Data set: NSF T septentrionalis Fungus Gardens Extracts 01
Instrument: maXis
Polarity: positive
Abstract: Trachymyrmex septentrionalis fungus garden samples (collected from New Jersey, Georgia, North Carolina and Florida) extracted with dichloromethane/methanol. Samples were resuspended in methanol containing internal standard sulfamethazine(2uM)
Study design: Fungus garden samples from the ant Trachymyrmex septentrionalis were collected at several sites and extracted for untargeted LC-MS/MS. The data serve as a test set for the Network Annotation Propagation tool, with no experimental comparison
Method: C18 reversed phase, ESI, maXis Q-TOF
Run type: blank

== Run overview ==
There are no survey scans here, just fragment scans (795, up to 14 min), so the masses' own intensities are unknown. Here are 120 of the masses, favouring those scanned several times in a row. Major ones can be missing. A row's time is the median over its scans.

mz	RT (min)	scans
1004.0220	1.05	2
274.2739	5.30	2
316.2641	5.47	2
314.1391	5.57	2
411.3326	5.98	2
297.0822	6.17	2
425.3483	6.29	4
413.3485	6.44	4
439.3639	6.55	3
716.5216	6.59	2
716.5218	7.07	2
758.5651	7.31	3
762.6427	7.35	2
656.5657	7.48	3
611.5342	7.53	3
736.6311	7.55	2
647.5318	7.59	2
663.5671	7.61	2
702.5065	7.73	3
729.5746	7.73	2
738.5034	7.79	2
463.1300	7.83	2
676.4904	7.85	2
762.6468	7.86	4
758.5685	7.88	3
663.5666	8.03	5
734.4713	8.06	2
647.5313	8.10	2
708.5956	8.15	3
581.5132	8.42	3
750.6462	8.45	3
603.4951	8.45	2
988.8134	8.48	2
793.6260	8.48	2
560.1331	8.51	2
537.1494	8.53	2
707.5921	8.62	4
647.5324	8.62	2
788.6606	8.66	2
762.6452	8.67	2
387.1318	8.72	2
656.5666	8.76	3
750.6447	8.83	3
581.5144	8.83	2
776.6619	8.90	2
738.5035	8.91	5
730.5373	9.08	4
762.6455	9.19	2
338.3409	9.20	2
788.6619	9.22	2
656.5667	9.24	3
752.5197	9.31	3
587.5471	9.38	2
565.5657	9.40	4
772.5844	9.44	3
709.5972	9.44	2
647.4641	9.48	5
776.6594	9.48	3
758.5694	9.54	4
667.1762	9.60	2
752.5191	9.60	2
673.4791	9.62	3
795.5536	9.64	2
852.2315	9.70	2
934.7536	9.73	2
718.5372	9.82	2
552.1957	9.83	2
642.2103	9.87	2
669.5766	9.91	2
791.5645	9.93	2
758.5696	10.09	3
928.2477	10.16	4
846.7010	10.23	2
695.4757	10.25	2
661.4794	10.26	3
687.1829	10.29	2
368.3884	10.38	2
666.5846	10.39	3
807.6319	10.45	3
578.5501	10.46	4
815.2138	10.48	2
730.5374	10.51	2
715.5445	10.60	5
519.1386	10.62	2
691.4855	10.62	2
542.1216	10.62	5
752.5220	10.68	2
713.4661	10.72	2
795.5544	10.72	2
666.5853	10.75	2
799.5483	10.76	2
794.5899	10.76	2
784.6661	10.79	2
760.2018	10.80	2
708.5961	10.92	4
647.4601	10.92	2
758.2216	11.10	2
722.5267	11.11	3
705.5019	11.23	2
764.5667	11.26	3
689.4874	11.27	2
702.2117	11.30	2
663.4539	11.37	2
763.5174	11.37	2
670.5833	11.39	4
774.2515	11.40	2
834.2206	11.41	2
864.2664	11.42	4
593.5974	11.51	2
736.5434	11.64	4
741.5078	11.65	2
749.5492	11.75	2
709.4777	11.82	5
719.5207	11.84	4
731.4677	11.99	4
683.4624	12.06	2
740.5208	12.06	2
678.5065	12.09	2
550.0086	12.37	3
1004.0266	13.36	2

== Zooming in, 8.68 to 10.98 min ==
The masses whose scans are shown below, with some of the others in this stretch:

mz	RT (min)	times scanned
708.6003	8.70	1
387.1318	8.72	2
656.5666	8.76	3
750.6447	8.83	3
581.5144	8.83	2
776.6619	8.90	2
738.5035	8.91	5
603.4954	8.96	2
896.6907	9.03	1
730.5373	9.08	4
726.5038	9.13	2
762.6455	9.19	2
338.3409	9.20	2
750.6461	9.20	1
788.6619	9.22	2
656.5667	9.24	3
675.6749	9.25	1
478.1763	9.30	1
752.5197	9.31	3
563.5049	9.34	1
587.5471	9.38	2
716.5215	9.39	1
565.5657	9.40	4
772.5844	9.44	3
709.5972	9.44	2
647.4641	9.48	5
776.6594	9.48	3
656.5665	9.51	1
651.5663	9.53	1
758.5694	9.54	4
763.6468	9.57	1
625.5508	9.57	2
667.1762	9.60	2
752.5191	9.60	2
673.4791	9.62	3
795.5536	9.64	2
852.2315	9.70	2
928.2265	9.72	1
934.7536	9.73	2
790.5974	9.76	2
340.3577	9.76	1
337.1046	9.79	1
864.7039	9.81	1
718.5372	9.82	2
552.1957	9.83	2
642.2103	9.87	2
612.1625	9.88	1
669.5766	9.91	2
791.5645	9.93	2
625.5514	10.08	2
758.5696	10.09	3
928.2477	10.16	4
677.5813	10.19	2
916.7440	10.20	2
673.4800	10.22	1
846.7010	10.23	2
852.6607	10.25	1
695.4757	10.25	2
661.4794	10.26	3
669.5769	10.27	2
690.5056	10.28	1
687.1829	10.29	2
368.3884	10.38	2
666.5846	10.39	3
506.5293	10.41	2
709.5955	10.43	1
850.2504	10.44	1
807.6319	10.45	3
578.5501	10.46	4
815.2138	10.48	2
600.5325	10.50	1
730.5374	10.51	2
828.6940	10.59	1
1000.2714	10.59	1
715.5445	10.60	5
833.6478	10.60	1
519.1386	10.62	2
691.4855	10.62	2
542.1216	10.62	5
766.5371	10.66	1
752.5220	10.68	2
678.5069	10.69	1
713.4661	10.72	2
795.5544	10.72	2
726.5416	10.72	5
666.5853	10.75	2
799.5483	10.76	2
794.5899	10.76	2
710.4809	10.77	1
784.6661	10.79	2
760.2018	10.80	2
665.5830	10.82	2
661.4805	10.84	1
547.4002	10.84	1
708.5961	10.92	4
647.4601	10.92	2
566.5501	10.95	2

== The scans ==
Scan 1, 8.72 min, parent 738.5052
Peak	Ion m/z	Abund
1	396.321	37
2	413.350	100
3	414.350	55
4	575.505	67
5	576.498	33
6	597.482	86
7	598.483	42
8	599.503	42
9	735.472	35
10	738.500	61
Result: Level 3: PE 36:5 | C41H72NO8P | [M+H]+.
Peak assignments: 576.498 C36H66NO4+; 599.503 C39H67O4+; 738.500 C41H73NO8P+ precursor

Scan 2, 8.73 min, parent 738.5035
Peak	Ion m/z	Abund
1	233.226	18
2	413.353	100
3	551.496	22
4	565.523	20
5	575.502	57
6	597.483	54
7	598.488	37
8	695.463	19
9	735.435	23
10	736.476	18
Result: Ion formula probably C39H74NNaO8P+. Estimated probability 0.64. Class: Glycerophospholipids.
Peak assignments: 233.226 C17H29+; 597.483 C37H66NaO4+; 695.463 C37H69NaO8P+

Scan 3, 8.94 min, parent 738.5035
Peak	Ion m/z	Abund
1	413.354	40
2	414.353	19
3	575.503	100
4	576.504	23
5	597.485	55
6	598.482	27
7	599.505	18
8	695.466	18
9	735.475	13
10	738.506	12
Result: Likely formula C39H74NO8P ([M+Na]+, ion C39H74NNaO8P+). Estimated probability 0.74. Class: Glycerophospholipids.

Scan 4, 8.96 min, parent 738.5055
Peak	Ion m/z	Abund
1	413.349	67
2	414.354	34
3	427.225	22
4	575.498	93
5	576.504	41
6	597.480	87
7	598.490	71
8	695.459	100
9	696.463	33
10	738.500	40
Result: Ion formula probably C39H74NNaO8P+. This scan alone may not settle the call. Estimated probability 0.79.
Peak assignments: 427.225 C22H36O6P+; 575.498 C35H68NaO4+; 598.490 C37H67NaO4+•; 695.459 C37H69NaO8P+; 738.500 C39H74NNaO8P+ precursor

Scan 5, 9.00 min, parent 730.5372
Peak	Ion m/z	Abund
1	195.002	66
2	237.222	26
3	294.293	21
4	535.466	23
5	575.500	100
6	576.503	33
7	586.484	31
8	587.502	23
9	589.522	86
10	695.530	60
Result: Level 3: PE 35:2 | C40H76NO8P | [M+H]+.
Peak assignments: 575.500 C37H67O4+; 586.484 C37H64NO4+; 587.502 C38H67O4+

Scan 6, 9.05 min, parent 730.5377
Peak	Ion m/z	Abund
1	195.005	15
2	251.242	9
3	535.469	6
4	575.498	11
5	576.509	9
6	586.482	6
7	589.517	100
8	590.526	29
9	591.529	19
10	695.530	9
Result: phosphatidylethanolamine; PE 35:2; C40H76NO8P; [M+H]+. Only the total of carbons and double bonds is known.
Peak assignments: 195.005 C5H8O6P+; 535.469 C34H63O4+; 576.509 C33H71NO4P+; 586.482 C37H64NO4+; 589.517 C38H69O4+; 590.526 C34H73NO4P+

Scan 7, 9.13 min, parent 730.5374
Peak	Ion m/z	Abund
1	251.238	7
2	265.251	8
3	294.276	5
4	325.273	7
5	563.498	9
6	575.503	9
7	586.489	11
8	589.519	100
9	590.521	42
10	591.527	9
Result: Lipid: PE 35:2 (C40H76NO8P, [M+H]+).
Peak assignments: 251.238 C17H31O+; 325.273 C20H37O3+; 575.503 C37H67O4+; 589.519 C38H69O4+

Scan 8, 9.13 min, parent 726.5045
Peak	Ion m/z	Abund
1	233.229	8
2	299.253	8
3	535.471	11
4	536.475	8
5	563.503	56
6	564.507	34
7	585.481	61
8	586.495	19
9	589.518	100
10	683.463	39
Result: Ion formula probably C40H73NO8P+.
Peak assignments: 535.471 C34H63O4+; 563.503 C36H67O4+; 586.495 C34H69NO4P+; 589.518 C38H69O4+; 683.463 C38H68O8P+

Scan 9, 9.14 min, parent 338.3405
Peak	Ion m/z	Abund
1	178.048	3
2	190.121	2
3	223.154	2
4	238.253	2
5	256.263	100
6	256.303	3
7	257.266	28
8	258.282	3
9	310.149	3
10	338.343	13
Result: Likely formula C22H43NO ([M+H]+, ion C22H44NO+). Estimated probability 0.93.
Peak assignments: 256.263 C16H34NO+; 338.343 C22H44NO+ precursor
Candidates for C22H43NO [M+H]+, with the chance of each: 34% N-cyclohexylhexadecanamide, CCCCCCCCCCCCCCCC(=O)NC1CCCCC1; 66% none of these

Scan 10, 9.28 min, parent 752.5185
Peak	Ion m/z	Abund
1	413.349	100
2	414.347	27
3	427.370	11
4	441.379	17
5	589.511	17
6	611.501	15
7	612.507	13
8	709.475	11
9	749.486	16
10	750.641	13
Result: Likely formula C40H76NO8P ([M+Na]+, ion C40H76NNaO8P+). Estimated probability 0.73. Class: Glycerophospholipids.
Peak assignments: 612.507 C34H72NNaO4P+; 709.475 C38H71NaO8P+

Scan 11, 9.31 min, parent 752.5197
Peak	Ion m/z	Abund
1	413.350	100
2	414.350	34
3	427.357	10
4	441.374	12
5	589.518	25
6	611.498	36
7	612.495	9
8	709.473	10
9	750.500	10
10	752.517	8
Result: Ion formula probably C40H76NNaO8P+. Estimated probability 0.69. Class: Glycerophospholipids.
Peak assignments: 427.357 C29H47O2+; 441.374 C30H49O2+; 611.498 C38H68NaO4+; 752.517 C40H76NNaO8P+ precursor

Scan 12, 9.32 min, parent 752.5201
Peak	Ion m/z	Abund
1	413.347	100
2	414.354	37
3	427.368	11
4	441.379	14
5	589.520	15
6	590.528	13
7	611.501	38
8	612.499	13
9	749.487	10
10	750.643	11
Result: Ion formula probably C40H76NNaO8P+.

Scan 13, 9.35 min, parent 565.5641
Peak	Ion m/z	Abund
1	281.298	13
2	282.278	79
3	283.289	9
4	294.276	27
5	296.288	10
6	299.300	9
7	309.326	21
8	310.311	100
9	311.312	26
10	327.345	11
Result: Tentatively N-[2-(hexadecanoylamino)ethyl]octadecanamide, CCCCCCCCCCCCCCCCCC(=O)NCCNC(=O)CCCCCCCCCCCCCCC or a related isomer (C36H72N2O2, [M+H]+). This scan alone may not settle the call. Estimated probability 0.69.
Peak assignments: 282.278 C18H36NO+; 309.326 C20H41N2+; 310.311 C20H40NO+

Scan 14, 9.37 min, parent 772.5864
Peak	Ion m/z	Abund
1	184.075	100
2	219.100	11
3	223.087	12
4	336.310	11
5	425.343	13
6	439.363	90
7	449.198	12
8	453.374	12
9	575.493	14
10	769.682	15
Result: Likely formula C43H82NO8P ([M+H]+, ion C43H83NO8P+). Estimated probability 0.88. Class: Glycerophospholipids. This scan alone may not settle the call.
Peak assignments: 184.075 C12H10NO+; 219.100 C13H15O3+

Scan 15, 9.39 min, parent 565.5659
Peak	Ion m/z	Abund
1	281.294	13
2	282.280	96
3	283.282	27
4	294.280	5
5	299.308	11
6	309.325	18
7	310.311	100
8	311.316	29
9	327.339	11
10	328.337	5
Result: [M+H]+ of C36H72N2O2; probably N-[2-(hexadecanoylamino)ethyl]octadecanamide, CCCCCCCCCCCCCCCCCC(=O)NCCNC(=O)CCCCCCCCCCCCCCC or a near isomer. Estimated probability 0.74. Class: Fatty Acyls. This scan alone may not settle the call.
Peak assignments: 281.294 C18H37N2+; 282.280 C18H36NO+; 294.280 C19H36NO+; 309.325 C20H41N2+; 310.311 C20H40NO+

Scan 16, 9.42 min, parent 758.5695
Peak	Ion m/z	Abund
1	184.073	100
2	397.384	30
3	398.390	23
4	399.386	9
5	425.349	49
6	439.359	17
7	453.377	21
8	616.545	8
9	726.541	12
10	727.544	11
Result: phosphatidylcholine; PC 34:2; C42H80NO8P; [M+H]+.
Peak assignments: 184.073 C5H15NO4P+; 397.384 C29H49+; 616.545 C36H75NO4P+; 726.541 C41H77NO7P+

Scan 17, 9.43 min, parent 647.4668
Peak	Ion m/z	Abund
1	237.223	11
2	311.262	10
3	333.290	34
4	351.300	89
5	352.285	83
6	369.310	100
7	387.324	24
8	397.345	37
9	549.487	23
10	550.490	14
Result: Ion formula probably C35H68O8P+.

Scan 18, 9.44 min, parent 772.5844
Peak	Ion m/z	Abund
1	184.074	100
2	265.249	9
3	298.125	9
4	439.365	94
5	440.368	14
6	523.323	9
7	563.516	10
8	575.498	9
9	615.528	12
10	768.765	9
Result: Ion formula probably C43H83NO8P+. Estimated probability 0.81. Class: Glycerophospholipids.
Peak assignments: 184.074 C5H15NO4P+

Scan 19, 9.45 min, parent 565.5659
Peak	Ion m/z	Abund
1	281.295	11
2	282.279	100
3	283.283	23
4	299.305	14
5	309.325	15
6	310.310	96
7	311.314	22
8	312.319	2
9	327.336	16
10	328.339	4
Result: [M+H]+ of C36H72N2O2; probably N-[2-(hexadecanoylamino)ethyl]octadecanamide, CCCCCCCCCCCCCCCCCC(=O)NCCNC(=O)CCCCCCCCCCCCCCC or a near isomer. Estimated probability 0.73. Class: Fatty Acyls.
Peak assignments: 281.295 C18H37N2+; 282.279 C18H36NO+; 299.305 C18H39N2O+; 309.325 C20H41N2+; 310.310 C20H40NO+; 327.336 C20H43N2O+

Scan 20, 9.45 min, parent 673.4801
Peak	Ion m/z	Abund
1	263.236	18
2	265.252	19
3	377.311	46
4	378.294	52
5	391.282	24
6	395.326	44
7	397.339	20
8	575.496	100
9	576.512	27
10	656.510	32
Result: The ion is C37H70O8P+. This scan alone may not settle the call.

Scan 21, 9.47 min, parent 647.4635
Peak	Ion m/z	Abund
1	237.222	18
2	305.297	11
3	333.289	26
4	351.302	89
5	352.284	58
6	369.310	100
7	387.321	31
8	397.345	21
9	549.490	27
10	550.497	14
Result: Ion formula probably C35H68O8P+.

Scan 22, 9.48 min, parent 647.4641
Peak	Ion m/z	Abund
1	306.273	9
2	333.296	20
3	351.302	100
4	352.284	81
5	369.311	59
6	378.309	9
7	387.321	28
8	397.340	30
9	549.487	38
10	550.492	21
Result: Ion formula probably C35H68O8P+. This scan alone may not settle the call.

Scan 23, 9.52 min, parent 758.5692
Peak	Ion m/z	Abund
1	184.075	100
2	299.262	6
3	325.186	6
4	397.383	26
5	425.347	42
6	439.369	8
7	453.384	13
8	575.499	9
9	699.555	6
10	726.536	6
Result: Likely formula C42H80NO8P ([M+H]+, ion C42H81NO8P+). Estimated probability 1.00. Class: Glycerophospholipids.
Peak assignments: 184.075 C12H10NO+; 397.383 C29H49+

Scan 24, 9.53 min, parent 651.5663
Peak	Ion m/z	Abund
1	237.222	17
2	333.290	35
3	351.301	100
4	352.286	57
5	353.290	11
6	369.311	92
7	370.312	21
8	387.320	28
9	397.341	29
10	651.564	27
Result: Likely formula C39H74N2O5 ([M+H]+, ion C39H75N2O5+). Estimated probability 0.98. Class: Carboxylic acids and derivatives.
Peak assignments: 237.222 C16H29O+; 333.290 C21H37N2O+; 351.301 C21H39N2O2+; 352.286 C21H38NO3+; 369.311 C21H41N2O3+; 387.320 C21H43N2O4+; 397.341 C23H45N2O3+; 651.564 C39H75N2O5+ precursor
Candidates for C39H74N2O5 [M+H]+, with the chance of each: 8% CCCCCCCCC=CCCCCCCCC(=O)OC(CCCCCCCCCCCCC)CC(=O)NC(CCCN)C(=O)O (in silico); 7% CCCCCCCCC=CCCCCCCCC(=O)OC(CCCCCCCC)CCCCCCC(=O)NC(CCCN)C(=O)O; 85% none of these

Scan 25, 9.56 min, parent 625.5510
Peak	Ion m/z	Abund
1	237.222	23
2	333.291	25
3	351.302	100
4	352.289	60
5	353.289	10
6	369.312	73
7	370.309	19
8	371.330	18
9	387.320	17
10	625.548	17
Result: Tentatively CCCCCCCCCCCCCCCC(=O)OC(CCCCCCCCCCCCC)CC(=O)NC(CCCN)C(=O)O or a related isomer (C37H72N2O5, [M+H]+). Estimated probability 0.51. Class: Carboxylic acids and derivatives.
Peak assignments: 237.222 C16H29O+; 351.302 C21H39N2O2+; 369.312 C21H41N2O3+; 387.320 C21H43N2O4+; 625.548 C37H73N2O5+ precursor
Candidates for C37H72N2O5 [M+H]+, with the chance of each: 15% CCCCCCCCCCCCCCCC(=O)OC(CCCCCCCCCCCCC)CC(=O)NC(CCCN)C(=O)O; 4% CCCCCCCCCCCCCCCC(=O)OC(CCCCCCCC)CCCCCCC(=O)NC(CCCN)C(=O)O; 81% none of these

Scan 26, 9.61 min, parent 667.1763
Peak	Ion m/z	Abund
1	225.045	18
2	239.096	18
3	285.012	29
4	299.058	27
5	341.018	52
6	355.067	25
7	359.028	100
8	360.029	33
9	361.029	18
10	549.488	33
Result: Reads as siloxane background ion. This scan alone may not settle the call. Estimated probability 0.91.

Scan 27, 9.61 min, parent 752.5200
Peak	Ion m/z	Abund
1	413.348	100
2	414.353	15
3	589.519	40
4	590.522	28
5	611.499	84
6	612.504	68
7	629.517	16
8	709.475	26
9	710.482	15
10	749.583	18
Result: Ion formula probably C42H75NO8P+.

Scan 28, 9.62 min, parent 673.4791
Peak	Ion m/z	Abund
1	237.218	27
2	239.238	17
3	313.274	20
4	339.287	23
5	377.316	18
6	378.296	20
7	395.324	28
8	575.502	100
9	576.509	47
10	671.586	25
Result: Likely formula C37H69O8P ([M+H]+, ion C37H70O8P+).

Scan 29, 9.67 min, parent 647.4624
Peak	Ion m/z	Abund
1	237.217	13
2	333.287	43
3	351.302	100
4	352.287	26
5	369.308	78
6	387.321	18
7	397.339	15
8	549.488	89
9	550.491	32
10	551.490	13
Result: Likely formula C35H67O8P ([M+H]+, ion C35H68O8P+).

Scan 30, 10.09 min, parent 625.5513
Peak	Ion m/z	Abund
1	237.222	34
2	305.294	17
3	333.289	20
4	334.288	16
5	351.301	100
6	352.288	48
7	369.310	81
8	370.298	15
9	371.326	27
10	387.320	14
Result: Likely formula C37H72N2O5 ([M+H]+, ion C37H73N2O5+). Estimated probability 0.95. Class: Carboxylic acids and derivatives.
Peak assignments: 305.294 C20H37N2+; 333.289 C21H37N2O+; 351.301 C21H39N2O2+; 369.310 C21H41N2O3+; 371.326 C21H43N2O3+; 387.320 C21H43N2O4+
Candidates for C37H72N2O5 [M+H]+, with the chance of each: 14% CCCCCCCCCCCCCCCC(=O)OC(CCCCCCCCCCCCC)CC(=O)NC(CCCN)C(=O)O; 4% CCCCCCCCCCCCCCCC(=O)OC(CCCCCCCC)CCCCCCC(=O)NC(CCCN)C(=O)O; 82% none of these

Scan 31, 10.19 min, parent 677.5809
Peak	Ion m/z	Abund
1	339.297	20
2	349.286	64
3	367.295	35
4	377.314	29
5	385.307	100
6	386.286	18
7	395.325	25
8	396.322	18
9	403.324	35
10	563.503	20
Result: Tentatively CCCCCC=CCC=CCCCCCCCCCC(=O)OC(CCCCCCCC)CCCCCCC(=O)NC(CCCN)C(=O)O or a related isomer (C41H76N2O5, [M+H]+). This scan alone may not settle the call. Estimated probability 0.51.
Peak assignments: 349.286 C21H37N2O2+; 367.295 C21H39N2O3+; 377.314 C23H41N2O2+; 385.307 C21H41N2O4+; 395.325 C23H43N2O3+; 563.503 C36H67O4+
Candidates for C41H76N2O5 [M+H]+, with the chance of each: 22% CCCCCC=CCC=CCCCCCCCCCC(=O)OC(CCCCCCCC)CCCCCCC(=O)NC(CCCN)C(=O)O; 3% CCCCCC=CCC=CCCCCCCCCCC(=O)OC(CCCCCCC)CCCCCCCC(=O)NC(CCCN)C(=O)O (in silico); 75% none of these

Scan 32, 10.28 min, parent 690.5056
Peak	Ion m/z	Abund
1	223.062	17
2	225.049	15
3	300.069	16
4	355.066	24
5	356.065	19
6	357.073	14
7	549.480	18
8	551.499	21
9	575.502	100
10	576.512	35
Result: The ion is C37H73NO8P+. Estimated probability 0.93. Class: Glycerophospholipids.
Peak assignments: 576.512 C33H71NO4P+

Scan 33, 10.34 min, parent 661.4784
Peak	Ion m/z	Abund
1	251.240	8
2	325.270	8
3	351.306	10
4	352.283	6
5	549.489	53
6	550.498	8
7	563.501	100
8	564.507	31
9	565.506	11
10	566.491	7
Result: Likely formula C36H69O8P ([M+H]+, ion C36H70O8P+). Estimated probability 0.98. Class: Glycerophospholipids.
Peak assignments: 549.489 C35H65O4+; 563.501 C36H67O4+

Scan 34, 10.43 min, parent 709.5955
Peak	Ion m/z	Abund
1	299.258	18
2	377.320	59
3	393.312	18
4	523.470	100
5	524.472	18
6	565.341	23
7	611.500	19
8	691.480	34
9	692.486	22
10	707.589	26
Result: Ion formula probably C46H78NO4+. The selected precursor is its M+1 isotope peak.

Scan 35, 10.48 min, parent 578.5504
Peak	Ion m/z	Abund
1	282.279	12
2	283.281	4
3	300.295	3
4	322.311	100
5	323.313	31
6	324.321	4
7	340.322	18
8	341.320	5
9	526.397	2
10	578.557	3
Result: The ion is C37H72NO3+. Estimated probability 0.99.
Peak assignments: 282.279 C18H36NO+; 322.311 C21H40NO+; 340.322 C21H42NO2+; 578.557 C37H72NO3+ precursor

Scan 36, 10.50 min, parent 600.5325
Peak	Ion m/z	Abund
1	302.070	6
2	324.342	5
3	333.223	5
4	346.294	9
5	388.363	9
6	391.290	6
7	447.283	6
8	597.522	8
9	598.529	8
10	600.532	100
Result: The ion is C37H71NNaO3+. This ion alone may not settle the call.

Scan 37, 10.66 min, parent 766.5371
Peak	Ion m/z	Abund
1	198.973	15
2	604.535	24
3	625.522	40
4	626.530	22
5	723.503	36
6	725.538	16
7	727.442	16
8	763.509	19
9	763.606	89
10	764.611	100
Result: Lipid: PE 38:5 (C43H76NO8P, [M+H]+).

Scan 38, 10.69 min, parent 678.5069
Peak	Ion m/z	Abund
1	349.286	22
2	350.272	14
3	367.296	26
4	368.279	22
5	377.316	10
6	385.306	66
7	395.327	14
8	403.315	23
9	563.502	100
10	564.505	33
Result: The ion is C36H73NO8P+. Estimated probability 0.99. Class: Glycerophospholipids.
Peak assignments: 349.286 C19H42O3P+; 367.296 C19H44O4P+; 368.279 C21H38NO4+; 377.316 C21H46O3P+; 395.327 C21H48O4P+

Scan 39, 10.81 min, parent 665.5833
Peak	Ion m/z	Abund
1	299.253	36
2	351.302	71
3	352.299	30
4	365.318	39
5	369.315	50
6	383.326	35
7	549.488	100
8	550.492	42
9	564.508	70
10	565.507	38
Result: The ion is C40H77N2O5+. This scan alone may not settle the call.

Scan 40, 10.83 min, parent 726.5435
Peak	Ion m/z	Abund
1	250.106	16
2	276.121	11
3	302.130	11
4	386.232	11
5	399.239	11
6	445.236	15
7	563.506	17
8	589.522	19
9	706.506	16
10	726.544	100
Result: Ion formula probably C41H77NO7P+. Estimated probability 0.66.
Peak assignments: 250.106 C13H16NO4+; 276.121 C8H23NO7P+; 386.232 C23H32NO4+; 445.236 C22H38O7P+; 563.506 C39H65NO+•; 726.544 C41H77NO7P+ precursor

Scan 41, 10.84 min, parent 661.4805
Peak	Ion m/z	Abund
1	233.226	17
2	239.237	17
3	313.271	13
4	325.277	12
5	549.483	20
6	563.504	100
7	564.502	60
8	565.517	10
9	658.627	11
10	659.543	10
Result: Lipid PA 33:1 (C36H69O8P, [M+H]+); chains and positions are not fixed. Estimated probability 0.93.
Peak assignments: 233.226 C17H29+; 239.237 C16H31O+; 563.504 C36H67O4+; 565.517 C36H69O4+

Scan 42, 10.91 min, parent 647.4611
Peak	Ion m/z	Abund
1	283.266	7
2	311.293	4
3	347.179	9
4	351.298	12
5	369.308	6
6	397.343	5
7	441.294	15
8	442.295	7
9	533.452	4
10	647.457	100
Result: Ion formula probably C42H64O3P+. This scan alone may not settle the call.

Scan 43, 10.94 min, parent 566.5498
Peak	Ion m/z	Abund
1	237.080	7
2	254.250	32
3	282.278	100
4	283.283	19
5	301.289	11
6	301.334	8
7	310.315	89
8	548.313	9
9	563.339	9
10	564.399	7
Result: The ion is C36H72NO3+. This scan alone may not settle the call.

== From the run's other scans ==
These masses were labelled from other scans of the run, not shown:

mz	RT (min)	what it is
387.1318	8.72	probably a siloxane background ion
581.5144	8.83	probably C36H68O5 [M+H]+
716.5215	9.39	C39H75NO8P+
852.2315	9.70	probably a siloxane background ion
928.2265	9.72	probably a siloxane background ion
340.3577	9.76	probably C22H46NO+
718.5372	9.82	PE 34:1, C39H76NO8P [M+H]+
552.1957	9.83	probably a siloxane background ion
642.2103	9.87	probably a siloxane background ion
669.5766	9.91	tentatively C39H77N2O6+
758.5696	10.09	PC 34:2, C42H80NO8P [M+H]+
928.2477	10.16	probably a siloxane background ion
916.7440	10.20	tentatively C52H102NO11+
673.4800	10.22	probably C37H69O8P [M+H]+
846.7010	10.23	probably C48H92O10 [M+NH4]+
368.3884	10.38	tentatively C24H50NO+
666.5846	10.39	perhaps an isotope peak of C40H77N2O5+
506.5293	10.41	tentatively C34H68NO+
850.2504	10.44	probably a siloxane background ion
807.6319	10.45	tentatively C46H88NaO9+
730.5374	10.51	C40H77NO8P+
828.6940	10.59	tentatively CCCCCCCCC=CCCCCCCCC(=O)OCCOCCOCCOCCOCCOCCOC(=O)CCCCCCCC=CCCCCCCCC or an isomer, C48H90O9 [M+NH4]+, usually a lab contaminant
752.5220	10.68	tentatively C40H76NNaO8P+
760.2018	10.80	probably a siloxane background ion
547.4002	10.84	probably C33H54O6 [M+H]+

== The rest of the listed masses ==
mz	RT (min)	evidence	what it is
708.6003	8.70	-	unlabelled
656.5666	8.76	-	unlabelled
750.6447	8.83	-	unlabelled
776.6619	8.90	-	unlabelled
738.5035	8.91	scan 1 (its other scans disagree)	PE 36:5, C41H72NO8P [M+H]+
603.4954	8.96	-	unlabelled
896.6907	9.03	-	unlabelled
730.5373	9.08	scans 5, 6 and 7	PE 35:2, C40H76NO8P [M+H]+
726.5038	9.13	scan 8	tentatively C40H73NO8P+
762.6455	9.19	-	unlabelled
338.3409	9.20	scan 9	probably C22H43NO [M+H]+
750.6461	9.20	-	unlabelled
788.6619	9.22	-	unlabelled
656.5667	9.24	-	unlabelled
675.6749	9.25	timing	probably [2M+H]+ of the molecule that gives 338.3409 (C22H43NO)
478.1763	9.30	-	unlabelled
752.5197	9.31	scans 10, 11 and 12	probably C40H76NO8P [M+Na]+
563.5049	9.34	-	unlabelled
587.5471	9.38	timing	probably [M+Na]+ of the molecule that gives 565.5657 (likely N-[2-(hexadecanoylamino)ethyl]octadecanamide or an isomer), usually a lab contaminant
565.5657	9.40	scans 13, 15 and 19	likely N-[2-(hexadecanoylamino)ethyl]octadecanamide or an isomer, C36H72N2O2 [M+H]+, usually a lab contaminant
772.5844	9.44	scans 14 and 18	probably C43H82NO8P [M+H]+
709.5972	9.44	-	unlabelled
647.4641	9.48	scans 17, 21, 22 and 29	probably C35H67O8P [M+H]+
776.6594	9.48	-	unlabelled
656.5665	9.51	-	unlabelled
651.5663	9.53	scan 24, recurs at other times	probably C39H74N2O5 [M+H]+ (perhaps background, or a peak's tail)
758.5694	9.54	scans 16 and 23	PC 34:2, C42H80NO8P [M+H]+
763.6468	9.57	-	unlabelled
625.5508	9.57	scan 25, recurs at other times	tentatively CCCCCCCCCCCCCCCC(=O)OC(CCCCCCCCCCCCC)CC(=O)NC(CCCN)C(=O)O or an isomer, C37H72N2O5 [M+H]+ (perhaps background, or a peak's tail)
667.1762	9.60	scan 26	probably a siloxane background ion
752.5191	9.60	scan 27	tentatively C42H75NO8P+
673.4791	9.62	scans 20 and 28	probably C37H69O8P [M+H]+
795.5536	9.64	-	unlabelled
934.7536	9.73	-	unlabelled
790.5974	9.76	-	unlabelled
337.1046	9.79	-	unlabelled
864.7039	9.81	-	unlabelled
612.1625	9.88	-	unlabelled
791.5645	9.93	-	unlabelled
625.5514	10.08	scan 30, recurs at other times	probably C37H72N2O5 [M+H]+ (perhaps background, or a peak's tail)
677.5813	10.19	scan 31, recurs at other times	tentatively CCCCCC=CCC=CCCCCCCCCCC(=O)OC(CCCCCCCC)CCCCCCC(=O)NC(CCCN)C(=O)O or an isomer, C41H76N2O5 [M+H]+ (perhaps background, or a peak's tail)
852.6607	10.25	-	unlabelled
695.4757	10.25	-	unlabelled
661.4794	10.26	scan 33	probably C36H69O8P [M+H]+
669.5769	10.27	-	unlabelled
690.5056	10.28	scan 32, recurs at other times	C37H73NO8P+ (perhaps background, or a peak's tail)
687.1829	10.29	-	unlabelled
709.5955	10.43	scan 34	perhaps an isotope peak of C46H78NO4+
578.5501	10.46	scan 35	C37H72NO3+
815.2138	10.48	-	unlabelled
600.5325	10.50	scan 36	probably C37H71NNaO3+
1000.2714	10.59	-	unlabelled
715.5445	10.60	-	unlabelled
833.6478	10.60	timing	probably [M+Na]+ of the molecule that gives 828.6940 (C48H90O9), usually a lab contaminant
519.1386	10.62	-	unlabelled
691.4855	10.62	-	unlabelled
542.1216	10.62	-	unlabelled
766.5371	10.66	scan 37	PE 38:5, C43H76NO8P [M+H]+
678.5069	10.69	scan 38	C36H73NO8P+
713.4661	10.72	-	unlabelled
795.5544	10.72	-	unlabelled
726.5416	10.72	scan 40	tentatively C41H77NO7P+
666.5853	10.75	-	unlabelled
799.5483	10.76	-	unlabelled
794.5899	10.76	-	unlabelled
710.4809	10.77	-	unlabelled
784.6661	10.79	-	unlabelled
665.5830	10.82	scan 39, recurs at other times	probably C40H77N2O5+ (perhaps background, or a peak's tail)
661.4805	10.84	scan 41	PA 33:1, C36H69O8P [M+H]+
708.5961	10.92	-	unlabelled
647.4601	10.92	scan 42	tentatively C42H64O3P+
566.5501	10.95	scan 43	probably C36H72NO3+

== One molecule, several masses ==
- At 9.20 min, 2 masses probably come from one molecule, C22H43NO: 338.3409 [M+H]+ and 675.6749 [2M+H]+.
- At 9.40 min, 2 masses probably come from one molecule, likely N-[2-(hexadecanoylamino)ethyl]octadecanamide or an isomer (C36H72N2O2), usually a lab contaminant: 565.5657 [M+H]+ and 587.5471 [M+Na]+.
- At 10.59 min, 2 masses probably come from one molecule, tentatively CCCCCCCCC=CCCCCCCCC(=O)OCCOCCOCCOCCOCCOCCOC(=O)CCCCCCCC=CCCCCCCCC or an isomer (C48H90O9), usually a lab contaminant: 828.6940 [M+NH4]+ and 833.6478 [M+Na]+.